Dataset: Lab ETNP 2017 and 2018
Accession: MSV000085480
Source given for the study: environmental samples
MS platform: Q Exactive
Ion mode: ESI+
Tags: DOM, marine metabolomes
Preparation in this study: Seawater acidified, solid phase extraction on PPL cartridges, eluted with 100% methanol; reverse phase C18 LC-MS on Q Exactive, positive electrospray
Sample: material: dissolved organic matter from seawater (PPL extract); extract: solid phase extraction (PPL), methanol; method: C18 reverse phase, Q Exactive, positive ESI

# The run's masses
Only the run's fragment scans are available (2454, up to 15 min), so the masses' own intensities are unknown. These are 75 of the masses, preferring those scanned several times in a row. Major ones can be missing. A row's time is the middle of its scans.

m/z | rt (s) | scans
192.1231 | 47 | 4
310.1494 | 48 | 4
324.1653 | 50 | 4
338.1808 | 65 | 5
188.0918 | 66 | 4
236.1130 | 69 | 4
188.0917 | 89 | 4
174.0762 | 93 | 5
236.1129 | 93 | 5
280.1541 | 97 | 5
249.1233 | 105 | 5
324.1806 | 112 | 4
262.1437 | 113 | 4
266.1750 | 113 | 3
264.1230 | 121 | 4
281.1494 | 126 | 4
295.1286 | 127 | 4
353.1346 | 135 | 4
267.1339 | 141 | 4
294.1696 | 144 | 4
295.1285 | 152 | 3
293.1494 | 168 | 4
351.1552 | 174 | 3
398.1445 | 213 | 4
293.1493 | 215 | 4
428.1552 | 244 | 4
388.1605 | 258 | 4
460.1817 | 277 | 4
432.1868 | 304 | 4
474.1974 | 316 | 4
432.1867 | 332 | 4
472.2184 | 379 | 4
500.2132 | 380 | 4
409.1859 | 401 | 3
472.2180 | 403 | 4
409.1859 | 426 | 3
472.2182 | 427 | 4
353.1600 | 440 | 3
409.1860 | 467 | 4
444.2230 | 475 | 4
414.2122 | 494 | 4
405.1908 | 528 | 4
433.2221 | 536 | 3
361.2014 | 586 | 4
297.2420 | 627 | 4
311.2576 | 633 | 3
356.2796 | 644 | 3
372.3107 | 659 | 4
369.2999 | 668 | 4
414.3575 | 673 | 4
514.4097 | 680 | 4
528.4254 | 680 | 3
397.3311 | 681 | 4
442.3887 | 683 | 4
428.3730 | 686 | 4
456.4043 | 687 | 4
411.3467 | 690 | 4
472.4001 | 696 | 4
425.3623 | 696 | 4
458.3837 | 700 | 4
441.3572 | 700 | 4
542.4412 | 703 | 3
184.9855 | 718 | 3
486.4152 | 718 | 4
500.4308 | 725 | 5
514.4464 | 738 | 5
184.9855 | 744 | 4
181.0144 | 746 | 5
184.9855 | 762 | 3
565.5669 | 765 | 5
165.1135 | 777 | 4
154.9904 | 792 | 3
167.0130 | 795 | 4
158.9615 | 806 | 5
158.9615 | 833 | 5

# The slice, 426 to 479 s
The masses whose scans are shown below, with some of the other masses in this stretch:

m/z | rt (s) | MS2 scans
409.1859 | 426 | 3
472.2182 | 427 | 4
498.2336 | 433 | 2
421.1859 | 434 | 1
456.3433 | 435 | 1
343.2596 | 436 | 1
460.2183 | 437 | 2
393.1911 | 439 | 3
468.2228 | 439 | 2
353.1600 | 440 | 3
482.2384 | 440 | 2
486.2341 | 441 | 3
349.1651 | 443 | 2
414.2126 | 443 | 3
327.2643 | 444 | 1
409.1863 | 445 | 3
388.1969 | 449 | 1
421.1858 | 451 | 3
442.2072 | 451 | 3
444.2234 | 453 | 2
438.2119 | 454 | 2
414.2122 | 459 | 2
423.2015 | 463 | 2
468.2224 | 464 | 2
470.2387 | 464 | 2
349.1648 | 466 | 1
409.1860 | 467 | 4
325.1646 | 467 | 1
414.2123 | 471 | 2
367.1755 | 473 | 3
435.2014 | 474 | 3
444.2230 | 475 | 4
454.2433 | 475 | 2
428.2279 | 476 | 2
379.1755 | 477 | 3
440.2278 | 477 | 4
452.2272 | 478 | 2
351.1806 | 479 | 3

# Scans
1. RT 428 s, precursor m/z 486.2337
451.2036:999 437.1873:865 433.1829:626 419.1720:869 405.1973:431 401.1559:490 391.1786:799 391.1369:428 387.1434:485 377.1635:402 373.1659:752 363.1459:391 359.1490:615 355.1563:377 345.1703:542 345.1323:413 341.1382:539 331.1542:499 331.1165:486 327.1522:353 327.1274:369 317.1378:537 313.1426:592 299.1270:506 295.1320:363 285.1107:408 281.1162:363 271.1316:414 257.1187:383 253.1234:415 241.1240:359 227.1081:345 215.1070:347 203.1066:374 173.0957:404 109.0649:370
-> Composition C23H36NO10+; not identified further.

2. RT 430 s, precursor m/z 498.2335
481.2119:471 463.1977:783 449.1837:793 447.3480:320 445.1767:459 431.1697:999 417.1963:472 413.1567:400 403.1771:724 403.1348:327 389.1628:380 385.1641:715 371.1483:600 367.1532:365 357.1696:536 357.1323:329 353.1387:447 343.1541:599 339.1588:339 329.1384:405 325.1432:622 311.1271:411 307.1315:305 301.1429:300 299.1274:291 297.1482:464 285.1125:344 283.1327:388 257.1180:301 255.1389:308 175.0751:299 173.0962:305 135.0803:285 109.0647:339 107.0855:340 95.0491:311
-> Ion C24H36NO10+, likely [M+NH4]+ of C24H32O10; structure open. Confidence 0.96.
Annotated peaks:
463.1977 C24H31O9+ (loss of H2O + NH3)
431.1697 C23H27O8+
403.1771 C22H27O7+
385.1641 C22H25O6+
371.1483 C21H23O6+
367.1532 C22H23O5+
357.1696 C21H25O5+
353.1387 C21H21O5+
339.1588 C21H23O4+
301.1429 C18H21O4+
257.1180 C16H17O3+
255.1389 C17H19O2+
175.0751 C11H11O2+
173.0962 C12H13O+
135.0803 C9H11O+
109.0647 C7H9O+
107.0855 C8H11+
95.0491 C6H7O+

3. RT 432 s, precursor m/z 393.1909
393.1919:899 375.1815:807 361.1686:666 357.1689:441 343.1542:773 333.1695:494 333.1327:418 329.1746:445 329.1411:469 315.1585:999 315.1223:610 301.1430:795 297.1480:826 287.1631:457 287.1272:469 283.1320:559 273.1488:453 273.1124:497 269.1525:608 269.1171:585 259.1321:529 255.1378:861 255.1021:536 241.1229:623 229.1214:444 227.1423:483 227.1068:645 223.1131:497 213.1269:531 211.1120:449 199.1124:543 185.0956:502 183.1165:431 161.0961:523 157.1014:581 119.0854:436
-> Ion C21H29O7+, likely [M+H]+ of C21H28O7; structure open. Confidence 0.89.
Annotated peaks:
393.1919 C21H29O7+ precursor
375.1815 C21H27O6+ (loss of H2O)
357.1689 C21H25O5+ (loss of 2 H2O)
343.1542 C20H23O5+
333.1695 C19H25O5+ (loss of C2H4O2)
333.1327 C18H21O6+ (loss of C3H8O)
329.1746 C20H25O4+ (loss of CH2O2 + H2O)
315.1585 C19H23O4+ (loss of C2H6O3)
315.1223 C18H19O5+
301.1430 C18H21O4+ (loss of C3H8O3)
297.1480 C19H21O3+
287.1631 C18H23O3+
287.1272 C17H19O4+
283.1320 C18H19O3+
273.1488 C17H21O3+
273.1124 C16H17O4+
269.1525 C18H21O2+
259.1321 C16H19O3+
255.1378 C17H19O2+
241.1229 C16H17O2+
229.1214 C15H17O2+
227.1423 C16H19O+
227.1068 C15H15O2+
213.1269 C15H17O+
211.1120 C15H15O+
199.1124 C14H15O+
185.0956 C13H13O+
183.1165 C14H15+
161.0961 C11H13O+
157.1014 C12H13+
119.0854 C9H11+

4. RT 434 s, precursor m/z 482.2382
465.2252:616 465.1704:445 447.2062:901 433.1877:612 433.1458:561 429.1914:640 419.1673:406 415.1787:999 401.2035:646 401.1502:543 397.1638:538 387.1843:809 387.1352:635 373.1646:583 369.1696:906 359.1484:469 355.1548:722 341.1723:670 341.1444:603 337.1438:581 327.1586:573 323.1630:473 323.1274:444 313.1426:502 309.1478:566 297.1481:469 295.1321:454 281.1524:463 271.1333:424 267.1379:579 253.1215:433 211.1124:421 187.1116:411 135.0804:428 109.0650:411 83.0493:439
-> Composition C24H36NO9+; not identified further.

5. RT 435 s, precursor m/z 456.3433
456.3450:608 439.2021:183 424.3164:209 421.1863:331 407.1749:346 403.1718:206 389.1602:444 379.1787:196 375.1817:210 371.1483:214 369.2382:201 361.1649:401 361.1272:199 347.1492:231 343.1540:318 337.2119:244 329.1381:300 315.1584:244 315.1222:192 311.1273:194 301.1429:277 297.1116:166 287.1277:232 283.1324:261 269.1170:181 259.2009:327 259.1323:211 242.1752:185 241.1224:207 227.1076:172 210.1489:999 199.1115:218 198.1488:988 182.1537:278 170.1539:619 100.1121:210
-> Ion C24H46N3O5+, likely [M+H]+ of C24H45N3O5; structure open. Some main peaks are unassigned, so the spectrum may be mixed.

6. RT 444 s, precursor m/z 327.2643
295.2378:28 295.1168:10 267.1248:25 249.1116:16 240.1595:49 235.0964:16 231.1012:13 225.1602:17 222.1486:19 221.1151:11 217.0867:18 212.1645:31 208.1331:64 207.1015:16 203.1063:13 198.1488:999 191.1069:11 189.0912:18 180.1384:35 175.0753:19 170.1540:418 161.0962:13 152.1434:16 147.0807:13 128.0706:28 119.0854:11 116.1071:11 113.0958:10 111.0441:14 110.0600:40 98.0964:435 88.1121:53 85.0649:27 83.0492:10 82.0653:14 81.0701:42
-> Ion C18H35N2O3+, likely [M+H]+ of C18H34N2O3; structure open. Confidence 0.89.
Annotated peaks:
240.1595 C13H22NO3+ (loss of C5H13N)
198.1488 C11H20NO2+
170.1540 C10H20NO+
110.0600 C6H8NO+
98.0964 C6H12N+
88.1121 C5H14N+
81.0701 C6H9+

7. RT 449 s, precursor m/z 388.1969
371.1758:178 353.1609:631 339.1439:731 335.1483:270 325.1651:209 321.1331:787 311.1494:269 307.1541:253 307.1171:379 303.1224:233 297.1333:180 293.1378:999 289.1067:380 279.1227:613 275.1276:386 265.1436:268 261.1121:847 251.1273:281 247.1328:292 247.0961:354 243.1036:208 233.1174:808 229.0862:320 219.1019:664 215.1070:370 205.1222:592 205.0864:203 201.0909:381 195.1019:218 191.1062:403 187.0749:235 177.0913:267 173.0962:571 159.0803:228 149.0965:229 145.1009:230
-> Ion C18H30NO8+, likely [M+NH4]+ of C18H26O8; structure open. Confidence 0.98.
Annotated peaks:
353.1609 C18H25O7+ (loss of H2O + NH3)
339.1439 C17H23O7+
335.1483 C18H23O6+ (loss of 2 H2O + NH3)
325.1651 C17H25O6+ (loss of CH5NO2)
321.1331 C17H21O6+
311.1494 C16H23O6+ (loss of C2H7NO2)
307.1541 C17H23O5+
307.1171 C16H19O6+
303.1224 C17H19O5+
297.1333 C15H21O6+ (loss of C3H9NO2)
293.1378 C16H21O5+
289.1067 C16H17O5+
279.1227 C15H19O5+
275.1276 C16H19O4+
265.1436 C15H21O4+
261.1121 C15H17O4+
251.1273 C14H19O4+
247.1328 C15H19O3+
205.1222 C13H17O2+
205.0864 C12H13O3+
201.0909 C13H13O2+
195.1019 C11H15O3+
191.1062 C12H15O2+
187.0749 C12H11O2+
177.0913 C11H13O2+
173.0962 C12H13O+
159.0803 C11H11O+
149.0965 C10H13O+
145.1009 C11H13+

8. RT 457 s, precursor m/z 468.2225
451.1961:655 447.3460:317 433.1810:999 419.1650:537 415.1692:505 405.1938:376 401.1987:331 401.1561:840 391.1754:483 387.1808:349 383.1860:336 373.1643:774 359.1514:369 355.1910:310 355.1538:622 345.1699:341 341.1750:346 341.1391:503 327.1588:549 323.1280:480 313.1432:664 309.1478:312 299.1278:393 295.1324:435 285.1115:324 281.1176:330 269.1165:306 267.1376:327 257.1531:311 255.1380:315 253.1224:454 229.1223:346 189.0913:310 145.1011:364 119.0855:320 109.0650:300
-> Ion C23H34NO9+, likely [M+NH4]+ of C23H30O9; structure open. Confidence 0.96.
Annotated peaks:
451.1961 C23H31O9+ (loss of NH3)
391.1754 C21H27O7+ (loss of C2H7NO2)
387.1808 C22H27O6+
373.1643 C21H25O6+
355.1910 C22H27O4+
355.1538 C21H23O5+
345.1699 C20H25O5+
341.1750 C21H25O4+
341.1391 C20H21O5+
327.1588 C20H23O4+
323.1280 C20H19O4+
309.1478 C20H21O3+
257.1531 C17H21O2+
255.1380 C17H19O2+
253.1224 C17H17O2+
229.1223 C15H17O2+
189.0913 C12H13O2+
145.1011 C11H13+
119.0855 C9H11+
109.0650 C7H9O+

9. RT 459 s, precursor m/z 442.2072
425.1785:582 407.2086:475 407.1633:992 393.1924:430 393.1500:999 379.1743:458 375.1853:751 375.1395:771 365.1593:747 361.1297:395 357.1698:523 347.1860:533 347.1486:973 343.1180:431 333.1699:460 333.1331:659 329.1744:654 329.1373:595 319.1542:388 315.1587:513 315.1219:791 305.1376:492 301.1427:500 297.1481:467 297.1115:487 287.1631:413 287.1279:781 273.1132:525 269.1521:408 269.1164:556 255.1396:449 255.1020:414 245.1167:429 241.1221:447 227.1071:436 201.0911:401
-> Ion C21H32NO9+, likely [M+NH4]+ of C21H28O9; structure open. Confidence 0.94.
Annotated peaks:
425.1785 C21H29O9+ (loss of NH3)
379.1743 C20H27O7+ (loss of CH5NO2)
365.1593 C19H25O7+ (loss of C2H7NO2)
361.1297 C19H21O7+
347.1860 C20H27O5+ (loss of CH5NO4)
347.1486 C19H23O6+
343.1180 C19H19O6+
333.1699 C19H25O5+
333.1331 C18H21O6+
329.1744 C20H25O4+
329.1373 C19H21O5+
319.1542 C18H23O5+
315.1587 C19H23O4+
315.1219 C18H19O5+
305.1376 C17H21O5+
301.1427 C18H21O4+
297.1481 C19H21O3+
297.1115 C18H17O4+
287.1631 C18H23O3+
269.1521 C18H21O2+
245.1167 C15H17O3+
241.1221 C16H17O2+
227.1071 C15H15O2+
201.0911 C13H13O2+

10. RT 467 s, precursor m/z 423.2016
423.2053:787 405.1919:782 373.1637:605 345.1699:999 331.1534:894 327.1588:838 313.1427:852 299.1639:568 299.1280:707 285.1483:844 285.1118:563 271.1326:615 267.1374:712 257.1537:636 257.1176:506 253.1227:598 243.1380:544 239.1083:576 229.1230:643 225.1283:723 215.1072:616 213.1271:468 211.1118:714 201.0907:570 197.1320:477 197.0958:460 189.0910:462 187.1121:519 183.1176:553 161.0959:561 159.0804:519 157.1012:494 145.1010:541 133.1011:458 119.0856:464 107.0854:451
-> Ion C22H31O8+, likely [M+H]+ of C22H30O8; structure open. Confidence 0.88.
Annotated peaks:
423.2053 C22H31O8+ precursor
405.1919 C22H29O7+ (loss of H2O)
373.1637 C21H25O6+
345.1699 C20H25O5+ (loss of C2H6O3)
331.1534 C19H23O5+ (loss of C3H8O3)
327.1588 C20H23O4+
313.1427 C19H21O4+
299.1639 C19H23O3+
285.1483 C18H21O3+
271.1326 C17H19O3+
257.1537 C17H21O2+
257.1176 C16H17O3+
243.1380 C16H19O2+
229.1230 C15H17O2+
225.1283 C16H17O+
215.1072 C14H15O2+
213.1271 C15H17O+
211.1118 C15H15O+
201.0907 C13H13O2+
197.1320 C15H17+
197.0958 C14H13O+
189.0910 C12H13O2+
187.1121 C13H15O+
183.1176 C14H15+
161.0959 C11H13O+
159.0804 C11H11O+
157.1012 C12H13+
145.1010 C11H13+
133.1011 C10H13+
119.0856 C9H11+
107.0854 C8H11+

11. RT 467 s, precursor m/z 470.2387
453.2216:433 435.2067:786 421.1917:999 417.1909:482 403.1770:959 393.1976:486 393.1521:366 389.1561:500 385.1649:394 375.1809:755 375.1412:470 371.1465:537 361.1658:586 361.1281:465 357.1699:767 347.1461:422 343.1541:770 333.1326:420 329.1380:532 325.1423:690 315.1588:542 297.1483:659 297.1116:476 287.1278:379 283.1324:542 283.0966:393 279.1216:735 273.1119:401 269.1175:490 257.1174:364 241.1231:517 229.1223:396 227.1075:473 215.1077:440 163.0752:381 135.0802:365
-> Composition C23H36NO9+; not identified further. Confidence 1.00.
Annotated peaks:
417.1909 C23H29O7+ (loss of 2 H2O + NH3)
403.1770 C22H27O7+
393.1521 C20H25O8+
385.1649 C22H25O6+
375.1809 C21H27O6+
361.1658 C20H25O6+
357.1699 C21H25O5+
343.1541 C20H23O5+
325.1423 C20H21O4+
279.1216 C15H19O5+
257.1174 C16H17O3+
241.1231 C16H17O2+
229.1223 C15H17O2+
227.1075 C15H15O2+
215.1077 C14H15O2+
163.0752 C10H11O2+
135.0802 C9H11O+

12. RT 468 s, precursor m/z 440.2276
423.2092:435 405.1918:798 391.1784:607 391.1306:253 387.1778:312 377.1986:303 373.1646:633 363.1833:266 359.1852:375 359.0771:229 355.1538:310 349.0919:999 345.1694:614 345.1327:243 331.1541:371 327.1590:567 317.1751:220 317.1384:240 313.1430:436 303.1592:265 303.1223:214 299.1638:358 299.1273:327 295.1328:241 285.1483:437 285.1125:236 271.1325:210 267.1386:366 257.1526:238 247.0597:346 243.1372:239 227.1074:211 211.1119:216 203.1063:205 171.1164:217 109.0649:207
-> Ion C22H34NO8+, likely [M+NH4]+ of C22H30O8; structure open. Confidence 0.95.
Annotated peaks:
405.1918 C22H29O7+ (loss of H2O + NH3)
387.1778 C22H27O6+ (loss of 2 H2O + NH3)
373.1646 C21H25O6+
359.1852 C21H27O5+
355.1538 C21H23O5+
345.1694 C20H25O5+
345.1327 C19H21O6+
331.1541 C19H23O5+
327.1590 C20H23O4+
317.1751 C19H25O4+
313.1430 C19H21O4+
303.1592 C18H23O4+
299.1638 C19H23O3+
295.1328 C19H19O3+
257.1526 C17H21O2+
243.1372 C16H19O2+
227.1074 C15H15O2+
211.1119 C15H15O+
203.1063 C13H15O2+
171.1164 C13H15+
109.0649 C7H9O+

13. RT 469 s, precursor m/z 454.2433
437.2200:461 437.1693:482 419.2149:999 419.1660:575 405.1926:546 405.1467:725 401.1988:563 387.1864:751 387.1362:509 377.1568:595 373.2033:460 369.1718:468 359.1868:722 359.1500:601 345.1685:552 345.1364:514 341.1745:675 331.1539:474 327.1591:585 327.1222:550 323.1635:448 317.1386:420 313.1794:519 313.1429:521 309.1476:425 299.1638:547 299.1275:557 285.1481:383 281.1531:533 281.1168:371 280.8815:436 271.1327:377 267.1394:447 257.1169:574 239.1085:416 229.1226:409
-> Composition C23H36NO8+; not identified further.

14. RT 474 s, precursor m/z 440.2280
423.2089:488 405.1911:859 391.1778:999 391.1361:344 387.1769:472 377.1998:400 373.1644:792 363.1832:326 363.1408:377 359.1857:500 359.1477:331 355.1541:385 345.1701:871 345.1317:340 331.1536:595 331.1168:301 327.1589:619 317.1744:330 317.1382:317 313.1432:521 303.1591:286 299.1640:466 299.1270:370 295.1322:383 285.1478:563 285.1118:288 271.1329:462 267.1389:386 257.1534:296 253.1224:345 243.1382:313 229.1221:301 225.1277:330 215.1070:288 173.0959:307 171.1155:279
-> Ion C22H34NO8+, likely [M+NH4]+ of C22H30O8; structure open. Confidence 0.98.
Annotated peaks:
405.1911 C22H29O7+ (loss of H2O + NH3)
373.1644 C21H25O6+
359.1857 C21H27O5+
359.1477 C20H23O6+
355.1541 C21H23O5+
345.1701 C20H25O5+
345.1317 C19H21O6+
331.1536 C19H23O5+
327.1589 C20H23O4+
317.1744 C19H25O4+
313.1432 C19H21O4+
303.1591 C18H23O4+
299.1640 C19H23O3+
295.1322 C19H19O3+
257.1534 C17H21O2+
243.1382 C16H19O2+
229.1221 C15H17O2+
225.1277 C16H17O+
215.1070 C14H15O2+
173.0959 C12H13O+

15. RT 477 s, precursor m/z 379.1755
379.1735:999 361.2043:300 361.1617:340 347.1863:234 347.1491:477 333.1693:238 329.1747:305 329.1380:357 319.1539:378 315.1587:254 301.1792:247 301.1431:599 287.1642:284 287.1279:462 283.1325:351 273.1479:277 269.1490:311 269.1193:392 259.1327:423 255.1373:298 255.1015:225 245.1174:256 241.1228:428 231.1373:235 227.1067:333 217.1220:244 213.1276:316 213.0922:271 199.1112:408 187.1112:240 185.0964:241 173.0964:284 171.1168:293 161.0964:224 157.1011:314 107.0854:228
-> Ion C20H27O7+, likely [M+H]+ of C20H26O7; structure open. Confidence 0.89.
Annotated peaks:
379.1735 C20H27O7+ precursor
347.1491 C19H23O6+ (loss of CH4O)
333.1693 C19H25O5+ (loss of CH2O2)
329.1380 C19H21O5+
319.1539 C18H23O5+ (loss of C2H4O2)
315.1587 C19H23O4+ (loss of CH2O2 + H2O)
301.1792 C19H25O3+ (loss of CH2O4)
301.1431 C18H21O4+ (loss of C2H6O3)
287.1642 C18H23O3+ (loss of C2H4O4)
287.1279 C17H19O4+ (loss of C3H8O3)
283.1325 C18H19O3+
273.1479 C17H21O3+
259.1327 C16H19O3+
255.1373 C17H19O2+
245.1174 C15H17O3+
241.1228 C16H17O2+
231.1373 C15H19O2+
227.1067 C15H15O2+
217.1220 C14H17O2+
213.1276 C15H17O+
213.0922 C14H13O2+
199.1112 C14H15O+
187.1112 C13H15O+
185.0964 C13H13O+
173.0964 C12H13O+
171.1168 C13H15+
161.0964 C11H13O+
157.1011 C12H13+
107.0854 C8H11+

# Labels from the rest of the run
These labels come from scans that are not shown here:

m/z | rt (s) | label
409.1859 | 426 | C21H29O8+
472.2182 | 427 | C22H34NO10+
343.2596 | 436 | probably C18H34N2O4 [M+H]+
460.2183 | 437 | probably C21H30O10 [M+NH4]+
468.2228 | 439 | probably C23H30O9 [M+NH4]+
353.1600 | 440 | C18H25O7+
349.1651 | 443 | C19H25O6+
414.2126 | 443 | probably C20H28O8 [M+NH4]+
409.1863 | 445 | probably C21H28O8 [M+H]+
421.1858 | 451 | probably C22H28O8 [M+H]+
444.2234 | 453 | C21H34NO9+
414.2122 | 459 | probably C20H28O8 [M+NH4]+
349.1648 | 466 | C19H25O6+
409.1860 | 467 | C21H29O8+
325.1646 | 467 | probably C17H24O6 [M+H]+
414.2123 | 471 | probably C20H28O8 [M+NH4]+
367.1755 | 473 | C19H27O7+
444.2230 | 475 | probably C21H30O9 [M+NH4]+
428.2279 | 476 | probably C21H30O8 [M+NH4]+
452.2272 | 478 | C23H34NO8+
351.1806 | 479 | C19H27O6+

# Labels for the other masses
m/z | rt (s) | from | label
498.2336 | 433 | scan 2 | probably C24H32O10 [M+NH4]+
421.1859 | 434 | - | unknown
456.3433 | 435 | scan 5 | probably C24H45N3O5 [M+H]+ (the spectrum may be mixed)
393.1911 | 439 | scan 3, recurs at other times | probably C21H28O7 [M+H]+ (perhaps background, or a peak's tail)
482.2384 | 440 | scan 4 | probably C24H36NO9+
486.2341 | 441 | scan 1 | probably C23H36NO10+
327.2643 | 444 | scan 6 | probably C18H34N2O3 [M+H]+
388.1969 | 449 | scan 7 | probably C18H26O8 [M+NH4]+
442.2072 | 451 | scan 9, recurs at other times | probably C21H28O9 [M+NH4]+ (perhaps background, or a peak's tail)
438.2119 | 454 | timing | probably [M+NH4]+ of the molecule that gives 421.1858 (C22H28O8)
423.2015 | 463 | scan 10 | probably C22H30O8 [M+H]+
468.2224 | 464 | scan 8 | probably C23H30O9 [M+NH4]+
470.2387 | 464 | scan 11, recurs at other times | C23H36NO9+ (perhaps background, or a peak's tail)
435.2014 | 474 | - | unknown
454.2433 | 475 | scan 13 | probably C23H36NO8+
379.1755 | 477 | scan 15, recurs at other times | probably C20H26O7 [M+H]+ (perhaps background, or a peak's tail)
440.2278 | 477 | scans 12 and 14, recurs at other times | probably C22H30O8 [M+NH4]+ (perhaps background, or a peak's tail)

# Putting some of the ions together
- At 451 s, 2 masses probably come from one molecule, C22H28O8: 421.1858 [M+H]+ and 438.2119 [M+NH4]+.